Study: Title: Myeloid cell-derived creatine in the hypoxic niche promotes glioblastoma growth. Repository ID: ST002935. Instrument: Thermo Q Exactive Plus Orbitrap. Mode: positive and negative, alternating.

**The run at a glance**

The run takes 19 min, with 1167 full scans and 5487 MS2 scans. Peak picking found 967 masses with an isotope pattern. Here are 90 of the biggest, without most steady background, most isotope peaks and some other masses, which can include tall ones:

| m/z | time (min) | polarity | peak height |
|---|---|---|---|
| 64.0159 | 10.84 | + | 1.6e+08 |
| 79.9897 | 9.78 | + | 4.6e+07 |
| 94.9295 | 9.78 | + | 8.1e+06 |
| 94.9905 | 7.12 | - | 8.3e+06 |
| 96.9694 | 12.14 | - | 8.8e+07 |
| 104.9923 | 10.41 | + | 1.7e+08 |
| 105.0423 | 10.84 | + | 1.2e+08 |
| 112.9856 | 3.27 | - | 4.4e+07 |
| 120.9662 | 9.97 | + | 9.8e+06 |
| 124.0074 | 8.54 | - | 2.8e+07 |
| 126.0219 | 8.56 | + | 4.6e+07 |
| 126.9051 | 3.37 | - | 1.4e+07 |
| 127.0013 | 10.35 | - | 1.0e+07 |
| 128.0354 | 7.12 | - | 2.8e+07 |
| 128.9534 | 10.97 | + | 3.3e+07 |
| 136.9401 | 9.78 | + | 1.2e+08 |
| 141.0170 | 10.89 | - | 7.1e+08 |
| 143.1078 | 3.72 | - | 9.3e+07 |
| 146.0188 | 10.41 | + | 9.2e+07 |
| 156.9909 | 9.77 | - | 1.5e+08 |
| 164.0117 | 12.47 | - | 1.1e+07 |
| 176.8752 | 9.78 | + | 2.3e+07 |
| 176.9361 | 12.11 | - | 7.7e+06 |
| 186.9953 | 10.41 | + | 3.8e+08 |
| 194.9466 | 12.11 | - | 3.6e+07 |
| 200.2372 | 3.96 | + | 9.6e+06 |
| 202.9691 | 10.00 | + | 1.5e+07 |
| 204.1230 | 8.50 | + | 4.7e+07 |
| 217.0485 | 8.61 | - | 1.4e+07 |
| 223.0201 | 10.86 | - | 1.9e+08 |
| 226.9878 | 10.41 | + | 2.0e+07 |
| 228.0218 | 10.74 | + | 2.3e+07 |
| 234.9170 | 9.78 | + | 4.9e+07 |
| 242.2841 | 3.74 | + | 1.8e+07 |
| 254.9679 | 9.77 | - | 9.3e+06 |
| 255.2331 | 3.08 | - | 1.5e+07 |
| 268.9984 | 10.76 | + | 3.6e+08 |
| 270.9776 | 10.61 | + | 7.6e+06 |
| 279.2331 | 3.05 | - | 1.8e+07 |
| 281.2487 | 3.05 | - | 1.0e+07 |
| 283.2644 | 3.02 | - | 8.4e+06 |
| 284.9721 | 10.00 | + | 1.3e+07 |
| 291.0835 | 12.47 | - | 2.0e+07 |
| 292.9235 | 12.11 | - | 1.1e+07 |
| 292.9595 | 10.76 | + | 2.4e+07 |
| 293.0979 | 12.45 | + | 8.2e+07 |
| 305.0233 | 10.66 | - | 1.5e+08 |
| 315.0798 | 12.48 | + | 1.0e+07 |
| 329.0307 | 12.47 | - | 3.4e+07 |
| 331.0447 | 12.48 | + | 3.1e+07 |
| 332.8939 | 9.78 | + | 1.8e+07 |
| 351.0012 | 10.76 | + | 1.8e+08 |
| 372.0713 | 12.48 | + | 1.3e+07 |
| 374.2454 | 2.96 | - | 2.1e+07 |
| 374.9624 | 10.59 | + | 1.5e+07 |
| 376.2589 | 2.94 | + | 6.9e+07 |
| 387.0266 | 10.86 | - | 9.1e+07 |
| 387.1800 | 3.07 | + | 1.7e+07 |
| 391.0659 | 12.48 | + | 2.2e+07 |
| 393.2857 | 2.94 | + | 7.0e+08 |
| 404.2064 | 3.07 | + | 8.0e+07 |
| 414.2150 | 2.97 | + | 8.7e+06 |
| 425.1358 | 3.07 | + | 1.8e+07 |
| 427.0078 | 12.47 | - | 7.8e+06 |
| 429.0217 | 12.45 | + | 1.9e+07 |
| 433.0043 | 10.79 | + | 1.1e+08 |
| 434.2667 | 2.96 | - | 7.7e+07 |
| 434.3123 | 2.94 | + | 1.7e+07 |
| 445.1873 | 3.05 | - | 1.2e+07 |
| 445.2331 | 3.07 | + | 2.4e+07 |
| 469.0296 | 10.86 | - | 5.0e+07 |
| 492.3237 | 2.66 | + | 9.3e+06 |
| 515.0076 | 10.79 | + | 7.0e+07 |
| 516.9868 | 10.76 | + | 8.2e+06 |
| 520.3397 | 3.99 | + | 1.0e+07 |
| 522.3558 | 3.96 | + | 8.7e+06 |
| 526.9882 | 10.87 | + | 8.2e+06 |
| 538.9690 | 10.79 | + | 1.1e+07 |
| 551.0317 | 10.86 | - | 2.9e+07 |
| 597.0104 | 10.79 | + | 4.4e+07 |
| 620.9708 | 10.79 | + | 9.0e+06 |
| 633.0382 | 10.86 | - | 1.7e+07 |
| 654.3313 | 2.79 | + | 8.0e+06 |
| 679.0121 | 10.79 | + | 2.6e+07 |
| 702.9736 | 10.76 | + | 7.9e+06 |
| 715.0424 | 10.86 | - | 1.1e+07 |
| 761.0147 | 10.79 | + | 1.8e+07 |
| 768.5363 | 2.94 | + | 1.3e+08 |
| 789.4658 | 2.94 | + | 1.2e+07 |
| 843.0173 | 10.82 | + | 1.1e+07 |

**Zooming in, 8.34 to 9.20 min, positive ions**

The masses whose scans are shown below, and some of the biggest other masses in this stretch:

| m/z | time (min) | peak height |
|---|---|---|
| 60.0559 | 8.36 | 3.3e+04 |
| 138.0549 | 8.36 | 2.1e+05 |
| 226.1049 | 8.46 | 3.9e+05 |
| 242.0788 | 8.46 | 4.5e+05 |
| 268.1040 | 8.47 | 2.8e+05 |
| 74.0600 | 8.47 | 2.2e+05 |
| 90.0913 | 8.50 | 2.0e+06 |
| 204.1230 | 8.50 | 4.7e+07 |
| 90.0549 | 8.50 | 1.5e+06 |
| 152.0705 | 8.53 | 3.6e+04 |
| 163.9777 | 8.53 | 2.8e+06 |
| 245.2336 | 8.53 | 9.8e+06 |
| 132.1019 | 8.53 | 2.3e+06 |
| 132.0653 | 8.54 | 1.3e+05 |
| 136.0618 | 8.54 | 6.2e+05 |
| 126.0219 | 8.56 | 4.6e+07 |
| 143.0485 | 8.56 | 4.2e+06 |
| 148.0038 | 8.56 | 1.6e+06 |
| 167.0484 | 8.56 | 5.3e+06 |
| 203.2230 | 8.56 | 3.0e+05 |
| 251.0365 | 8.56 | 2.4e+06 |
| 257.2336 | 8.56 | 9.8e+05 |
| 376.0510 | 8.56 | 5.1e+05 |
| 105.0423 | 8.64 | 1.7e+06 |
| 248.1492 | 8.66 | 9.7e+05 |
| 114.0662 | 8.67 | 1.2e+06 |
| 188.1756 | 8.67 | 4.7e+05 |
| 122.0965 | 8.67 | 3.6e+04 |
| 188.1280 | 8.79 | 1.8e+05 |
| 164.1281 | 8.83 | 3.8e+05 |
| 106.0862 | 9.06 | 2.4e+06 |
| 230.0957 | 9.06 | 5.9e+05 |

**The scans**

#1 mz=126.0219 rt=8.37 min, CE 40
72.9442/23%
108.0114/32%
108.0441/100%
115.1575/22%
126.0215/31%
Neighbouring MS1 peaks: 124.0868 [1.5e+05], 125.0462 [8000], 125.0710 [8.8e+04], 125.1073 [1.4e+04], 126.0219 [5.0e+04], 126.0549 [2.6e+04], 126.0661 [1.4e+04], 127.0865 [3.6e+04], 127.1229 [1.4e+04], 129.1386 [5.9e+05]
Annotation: Tentative composition C2H8NO3S+.

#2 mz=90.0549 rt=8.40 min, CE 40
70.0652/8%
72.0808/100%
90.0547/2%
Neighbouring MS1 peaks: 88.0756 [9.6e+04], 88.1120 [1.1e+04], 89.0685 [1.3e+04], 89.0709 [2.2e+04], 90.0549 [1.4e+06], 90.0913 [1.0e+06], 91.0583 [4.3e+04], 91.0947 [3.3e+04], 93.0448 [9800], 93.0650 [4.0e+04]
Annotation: Composition C3H8NO2+; not identified further. Much of the strong signal is not assigned to this ion.

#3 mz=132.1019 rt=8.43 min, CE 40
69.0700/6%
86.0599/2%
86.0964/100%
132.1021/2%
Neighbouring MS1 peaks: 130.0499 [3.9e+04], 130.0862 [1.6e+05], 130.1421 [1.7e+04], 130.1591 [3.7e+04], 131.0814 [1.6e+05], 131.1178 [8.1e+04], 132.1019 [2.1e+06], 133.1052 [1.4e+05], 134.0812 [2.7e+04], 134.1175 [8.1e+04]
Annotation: [M+H]+ of C6H13NO2; a weak lead is Isoleucine, CCC(C)C(N)C(=O)O or something close to it. Confidence 0.53.
Assigned peaks: 69.0700 C5H9+ (CH5NO2 lost) | 86.0964 C5H12N+ (CH2O2 lost) | 132.1021 C6H14NO2+ (precursor)

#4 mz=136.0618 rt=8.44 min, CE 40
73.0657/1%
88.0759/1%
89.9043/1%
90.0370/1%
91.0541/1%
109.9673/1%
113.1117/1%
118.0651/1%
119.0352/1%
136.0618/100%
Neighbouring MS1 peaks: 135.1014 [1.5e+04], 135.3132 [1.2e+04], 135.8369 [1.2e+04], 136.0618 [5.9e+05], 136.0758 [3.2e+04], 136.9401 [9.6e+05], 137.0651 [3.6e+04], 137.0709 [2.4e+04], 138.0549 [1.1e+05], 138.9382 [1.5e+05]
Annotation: Composition C5H6N5+; not identified further.

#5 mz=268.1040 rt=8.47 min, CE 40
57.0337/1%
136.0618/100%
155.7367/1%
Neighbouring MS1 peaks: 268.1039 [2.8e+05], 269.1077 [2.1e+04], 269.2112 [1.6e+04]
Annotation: C10H14N5O4+; most likely C10H13N5O4 as [M+H]+. No structure assigned. This scan alone may not settle the call. Confidence 0.71.
Assigned peaks: 136.0618 C5H6N5+
Structure candidates for C10H13N5O4 [M+H]+, most likely first: Adenosine, Nc1ncnc2c1ncn2C1OC(CO)C(O)C1O 0.25 | 2-(hydroxymethyl)-5-(2-imino-1H-purin-9-yl)oxolane-3,4-diol, N=c1nc2c(c[nH]1)ncn2C1OC(CO)C(O)C1O 0.06 | 2-(6-aminopurin-9-yl)oxane-3,4,5-triol, Nc1ncnc2c1ncn2C1OCC(O)C(O)C1O 0.05 | something else 0.64

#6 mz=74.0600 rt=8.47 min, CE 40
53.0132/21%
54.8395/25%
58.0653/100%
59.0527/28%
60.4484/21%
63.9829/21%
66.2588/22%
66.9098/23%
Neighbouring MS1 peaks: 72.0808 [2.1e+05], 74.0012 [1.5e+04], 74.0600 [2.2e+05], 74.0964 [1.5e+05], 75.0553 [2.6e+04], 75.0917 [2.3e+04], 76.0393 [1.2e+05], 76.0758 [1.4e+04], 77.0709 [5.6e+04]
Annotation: Composition C3H8NO+; not identified further. Much of the strong signal is not assigned to this ion.

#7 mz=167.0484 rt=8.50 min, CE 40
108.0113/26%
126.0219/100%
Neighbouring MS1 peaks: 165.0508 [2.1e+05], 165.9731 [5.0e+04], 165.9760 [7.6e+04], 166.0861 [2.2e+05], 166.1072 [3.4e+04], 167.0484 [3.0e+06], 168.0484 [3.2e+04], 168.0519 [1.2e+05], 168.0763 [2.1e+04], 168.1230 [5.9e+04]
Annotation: Composition C4H11N2O3S+; not identified further. Confidence 0.99. Class: Organic sulfonic acids and derivatives.
Assigned peaks: 108.0113 C2H6NO2S+ (C2H5NO lost) | 126.0219 C2H8NO3S+ (C2H3N lost)

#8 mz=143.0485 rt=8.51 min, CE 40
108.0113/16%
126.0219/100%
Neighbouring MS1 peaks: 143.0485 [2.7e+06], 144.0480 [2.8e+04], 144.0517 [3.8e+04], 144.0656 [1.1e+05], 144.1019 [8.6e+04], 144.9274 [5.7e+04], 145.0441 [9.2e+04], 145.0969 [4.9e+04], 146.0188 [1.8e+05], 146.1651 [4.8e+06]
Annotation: Likely Taurine, NCCS(=O)(=O)O (C2H7NO3S, [M+NH4]+). Confidence 0.78.
Assigned peaks: 108.0113 C2H6NO2S+ (H2O + NH3 lost) | 126.0219 C2H8NO3S+ (NH3 lost)
Structure candidates for C2H7NO3S [M+NH4]+, most likely first: Taurine, NCCS(=O)(=O)O 0.78 | something else 0.22

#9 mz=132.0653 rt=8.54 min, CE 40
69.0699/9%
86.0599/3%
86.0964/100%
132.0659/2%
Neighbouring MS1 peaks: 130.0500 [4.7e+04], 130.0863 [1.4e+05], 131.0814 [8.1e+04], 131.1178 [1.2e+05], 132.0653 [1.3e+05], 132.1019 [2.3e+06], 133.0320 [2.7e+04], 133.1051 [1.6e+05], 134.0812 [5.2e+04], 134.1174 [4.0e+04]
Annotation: Tentative composition C5H10NO3+. The call may need more than this one scan. Much of the strong signal is not assigned to this ion. The spectrum may be mixed.

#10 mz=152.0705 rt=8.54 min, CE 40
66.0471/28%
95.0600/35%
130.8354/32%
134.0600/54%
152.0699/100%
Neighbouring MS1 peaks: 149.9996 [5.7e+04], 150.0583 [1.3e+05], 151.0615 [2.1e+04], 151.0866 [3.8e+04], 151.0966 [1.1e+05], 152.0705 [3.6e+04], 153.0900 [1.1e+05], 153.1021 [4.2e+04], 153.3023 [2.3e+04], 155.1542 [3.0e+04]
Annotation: C8H10NO2+; most likely C8H9NO2 as [M+H]+. No structure assigned. Confidence 0.79.
Assigned peaks: 134.0600 C8H8NO+ (H2O lost) | 152.0699 C8H10NO2+ (precursor)
Structure candidates for C8H9NO2 [M+H]+, most likely first: 2-Amino-3-methylbenzoic acid, Cc1cccc(C(=O)O)c1N 0.28 | something else 0.72

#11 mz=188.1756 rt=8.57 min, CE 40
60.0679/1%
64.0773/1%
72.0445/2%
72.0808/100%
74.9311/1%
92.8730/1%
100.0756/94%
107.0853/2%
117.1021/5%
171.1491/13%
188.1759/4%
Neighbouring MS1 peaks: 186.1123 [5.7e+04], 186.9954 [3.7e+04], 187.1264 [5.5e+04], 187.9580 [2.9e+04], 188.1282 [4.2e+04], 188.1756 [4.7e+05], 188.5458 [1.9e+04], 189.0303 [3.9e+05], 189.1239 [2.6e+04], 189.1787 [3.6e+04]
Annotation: [M+H]+ of C9H21N3O; probably N8-Acetylspermidine, CC(=O)NCCCCNCCCN or a near isomer. Confidence 0.71. Class: Carboximidic acids and derivatives.
Assigned peaks: 72.0808 C4H10N+ | 100.0756 C5H10NO+ (C4H12N2 lost) | 117.1021 C5H13N2O+ (C4H9N lost) | 171.1491 C9H19N2O+ (NH3 lost) | 188.1759 C9H22N3O+ (precursor)

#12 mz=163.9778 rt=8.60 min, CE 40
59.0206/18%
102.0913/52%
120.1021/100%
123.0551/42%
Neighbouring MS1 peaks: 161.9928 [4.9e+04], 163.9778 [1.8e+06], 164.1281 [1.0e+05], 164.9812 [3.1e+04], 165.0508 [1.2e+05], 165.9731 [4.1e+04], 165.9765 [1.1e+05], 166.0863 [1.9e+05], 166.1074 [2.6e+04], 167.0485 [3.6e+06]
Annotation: Appears at about the same time as scan 8, and together they fit one molecule, C2H7NO3S, as [M+NH4]+ there and [M+K]+ here. The ion is then C2H7KNO3S+.

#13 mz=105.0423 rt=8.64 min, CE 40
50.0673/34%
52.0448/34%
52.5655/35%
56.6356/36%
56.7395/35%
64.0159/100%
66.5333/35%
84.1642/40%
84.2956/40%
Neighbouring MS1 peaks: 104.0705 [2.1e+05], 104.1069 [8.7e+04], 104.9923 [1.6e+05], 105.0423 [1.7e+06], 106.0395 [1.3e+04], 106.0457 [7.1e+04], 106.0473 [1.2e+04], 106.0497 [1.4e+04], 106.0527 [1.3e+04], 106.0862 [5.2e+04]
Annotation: Tentative composition C4H6N2Na+. Much of the strong signal is not assigned to this ion.

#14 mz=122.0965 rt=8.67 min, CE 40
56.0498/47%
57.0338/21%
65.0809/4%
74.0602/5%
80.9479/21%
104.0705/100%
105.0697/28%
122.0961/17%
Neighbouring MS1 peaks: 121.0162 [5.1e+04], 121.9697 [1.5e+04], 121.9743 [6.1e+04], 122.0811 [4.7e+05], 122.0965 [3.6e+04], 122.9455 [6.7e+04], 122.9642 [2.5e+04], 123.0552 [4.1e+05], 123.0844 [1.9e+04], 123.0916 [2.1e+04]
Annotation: Composition C8H12N+; not identified further. The spectrum may be mixed.

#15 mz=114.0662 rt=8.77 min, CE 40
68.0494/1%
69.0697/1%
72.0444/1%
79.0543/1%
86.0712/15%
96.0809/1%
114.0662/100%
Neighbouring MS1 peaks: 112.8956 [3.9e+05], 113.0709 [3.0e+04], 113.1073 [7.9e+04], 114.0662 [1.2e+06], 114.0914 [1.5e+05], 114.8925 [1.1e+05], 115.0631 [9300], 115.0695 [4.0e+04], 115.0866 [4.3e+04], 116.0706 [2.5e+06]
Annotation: [M+H]+ of C4H7N3O; a weak lead is Creatinine, CN1CC(=O)NC1=N or something close to it. Confidence 0.53. Class: Carboxylic acids and derivatives.
Assigned peaks: 72.0444 C3H6NO+ (CH2N2 lost) | 86.0712 C3H8N3+ (CO lost) | 114.0662 C4H8N3O+ (precursor)
Structure candidates, most likely first: Creatinine, CN1CC(=O)NC1=N as [M+H]+ 0.26 | Creatine, CN(CC(=O)O)C(=N)N as [M+H-H2O]+ 0.07 | something else 0.67

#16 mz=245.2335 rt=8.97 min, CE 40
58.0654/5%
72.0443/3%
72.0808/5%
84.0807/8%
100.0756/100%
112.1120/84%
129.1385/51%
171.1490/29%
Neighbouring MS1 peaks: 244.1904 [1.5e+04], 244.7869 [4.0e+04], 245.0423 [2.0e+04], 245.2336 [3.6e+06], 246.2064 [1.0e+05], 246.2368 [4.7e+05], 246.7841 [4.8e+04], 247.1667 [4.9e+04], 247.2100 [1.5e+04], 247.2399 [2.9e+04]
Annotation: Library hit: N1-acetylspermine; C12H28N4O; [M+H]+; CC(=O)NCCCNCCCCNCCCN. Belongs to Organic acids and derivatives > Carboxylic acids and derivatives.
Assigned peaks: 58.0654 C3H8N+ | 72.0443 C3H6NO+ | 84.0807 C5H10N+ | 100.0756 C5H10NO+ (piece *CCCNC(C)=O) | 112.1120 C7H14N+ | 129.1385 C7H17N2+ (piece *CCCCNCCCN) | 171.1490 C9H19N2O+ (piece *CCCCNCCCNC(C)=O)

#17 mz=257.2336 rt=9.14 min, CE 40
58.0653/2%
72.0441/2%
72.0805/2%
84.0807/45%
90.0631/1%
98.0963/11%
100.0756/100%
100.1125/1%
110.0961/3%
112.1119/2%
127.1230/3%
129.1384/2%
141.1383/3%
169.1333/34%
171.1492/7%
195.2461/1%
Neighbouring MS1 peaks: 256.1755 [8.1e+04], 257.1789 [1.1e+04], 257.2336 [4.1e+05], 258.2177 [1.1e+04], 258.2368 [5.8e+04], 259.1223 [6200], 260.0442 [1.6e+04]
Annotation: C13H29N4O+; most likely C13H28N4O as [M+H]+. No structure assigned. Confidence 0.74.
Assigned peaks: 84.0807 C5H10N+ | 98.0963 C6H12N+ | 100.0756 C5H10NO+ | 169.1333 C9H17N2O+ (C4H12N2 lost) | 171.1492 C9H19N2O+ (C4H10N2 lost)

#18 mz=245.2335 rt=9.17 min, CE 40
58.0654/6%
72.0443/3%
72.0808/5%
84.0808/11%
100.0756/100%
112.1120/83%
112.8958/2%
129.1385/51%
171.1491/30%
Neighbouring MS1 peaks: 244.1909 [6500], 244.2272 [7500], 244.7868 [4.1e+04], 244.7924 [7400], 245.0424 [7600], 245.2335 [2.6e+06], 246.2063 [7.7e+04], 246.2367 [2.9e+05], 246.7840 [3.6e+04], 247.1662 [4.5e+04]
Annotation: Putatively N1-acetylspermine (C12H28N4O, [M+H]+): CC(=O)NCCCNCCCCNCCCN.
Assigned peaks: 58.0654 C3H8N+ | 72.0443 C3H6NO+ | 84.0808 C5H10N+ | 100.0756 C5H10NO+ (piece *CCCNC(C)=O) | 112.1120 C7H14N+ | 129.1385 C7H17N2+ (piece *CCCCNCCCN) | 171.1491 C9H19N2O+ (piece *CCCCNCCCNC(C)=O)

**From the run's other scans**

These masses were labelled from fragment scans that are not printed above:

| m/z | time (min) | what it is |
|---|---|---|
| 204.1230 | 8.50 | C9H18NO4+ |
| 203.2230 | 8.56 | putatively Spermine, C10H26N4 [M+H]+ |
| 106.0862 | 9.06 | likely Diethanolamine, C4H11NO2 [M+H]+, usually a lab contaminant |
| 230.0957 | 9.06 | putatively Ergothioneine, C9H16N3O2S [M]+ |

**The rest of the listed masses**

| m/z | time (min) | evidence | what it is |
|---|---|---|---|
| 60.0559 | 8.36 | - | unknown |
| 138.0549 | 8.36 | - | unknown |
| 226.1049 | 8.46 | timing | probably [M+Na]+ of the molecule that gives 204.1230 (C9H17NO4) |
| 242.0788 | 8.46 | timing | probably [M+K]+ of the molecule that gives 204.1230 (C9H17NO4) |
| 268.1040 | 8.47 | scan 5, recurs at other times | probably C10H13N5O4 [M+H]+ (perhaps background, or a peak's tail) |
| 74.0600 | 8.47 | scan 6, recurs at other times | probably C3H8NO+ (the spectrum may be mixed) (perhaps background, or a peak's tail) |
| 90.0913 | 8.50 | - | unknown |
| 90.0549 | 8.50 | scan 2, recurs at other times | probably C3H8NO2+ (the spectrum may be mixed) (perhaps background, or a peak's tail) |
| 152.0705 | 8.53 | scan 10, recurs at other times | probably C8H9NO2 [M+H]+ (perhaps background, or a peak's tail) |
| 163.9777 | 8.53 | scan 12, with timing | probably [M+K]+ of the molecule that gives 143.0485 (likely Taurine) |
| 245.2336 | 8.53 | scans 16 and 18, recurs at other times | putatively N1-acetylspermine, C12H28N4O [M+H]+ (perhaps background, or a peak's tail) |
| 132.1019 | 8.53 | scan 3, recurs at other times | tentatively Isoleucine or an isomer, C6H13NO2 [M+H]+ (perhaps background, or a peak's tail) |
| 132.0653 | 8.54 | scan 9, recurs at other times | tentatively C5H10NO3+ (the spectrum may be mixed) (perhaps background, or a peak's tail) |
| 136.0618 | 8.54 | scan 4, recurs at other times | probably C5H6N5+ (perhaps background, or a peak's tail) |
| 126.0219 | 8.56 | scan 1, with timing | probably [M+H]+ of the molecule that gives 143.0485 (likely Taurine) |
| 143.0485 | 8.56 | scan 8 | likely Taurine, C2H7NO3S [M+NH4]+ |
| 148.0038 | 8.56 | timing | probably [M+Na]+ of the molecule that gives 143.0485 (likely Taurine) |
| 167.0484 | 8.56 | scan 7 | C4H11N2O3S+ |
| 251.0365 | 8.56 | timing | probably [2M+H]+ of the molecule that gives 143.0485 (likely Taurine) |
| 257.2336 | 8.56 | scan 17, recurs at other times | probably C13H28N4O [M+H]+ (perhaps background, or a peak's tail) |
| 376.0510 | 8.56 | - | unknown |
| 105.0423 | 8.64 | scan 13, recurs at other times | tentatively C4H6N2Na+ (the spectrum may be mixed) (perhaps background, or a peak's tail) |
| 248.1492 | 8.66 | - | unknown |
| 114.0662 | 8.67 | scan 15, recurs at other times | tentatively Creatinine or an isomer, C4H7N3O [M+H]+ (perhaps background, or a peak's tail) |
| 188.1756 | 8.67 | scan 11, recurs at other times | likely N8-Acetylspermidine or an isomer, C9H21N3O [M+H]+ (perhaps background, or a peak's tail) |
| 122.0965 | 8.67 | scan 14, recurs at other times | probably C8H12N+ (the spectrum may be mixed) (perhaps background, or a peak's tail) |
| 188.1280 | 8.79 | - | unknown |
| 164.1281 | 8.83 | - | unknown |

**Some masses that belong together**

- At 8.50 min, 3 masses probably come from one molecule, C9H17NO4: 204.1230 [M+H]+, 226.1049 [M+Na]+ and 242.0788 [M+K]+.
- At 8.56 min, 5 masses probably come from one molecule, likely Taurine (C2H7NO3S): 143.0485 [M+NH4]+, 126.0219 [M+H]+, 148.0038 [M+Na]+, 163.9777 [M+K]+ and 251.0365 [2M+H]+.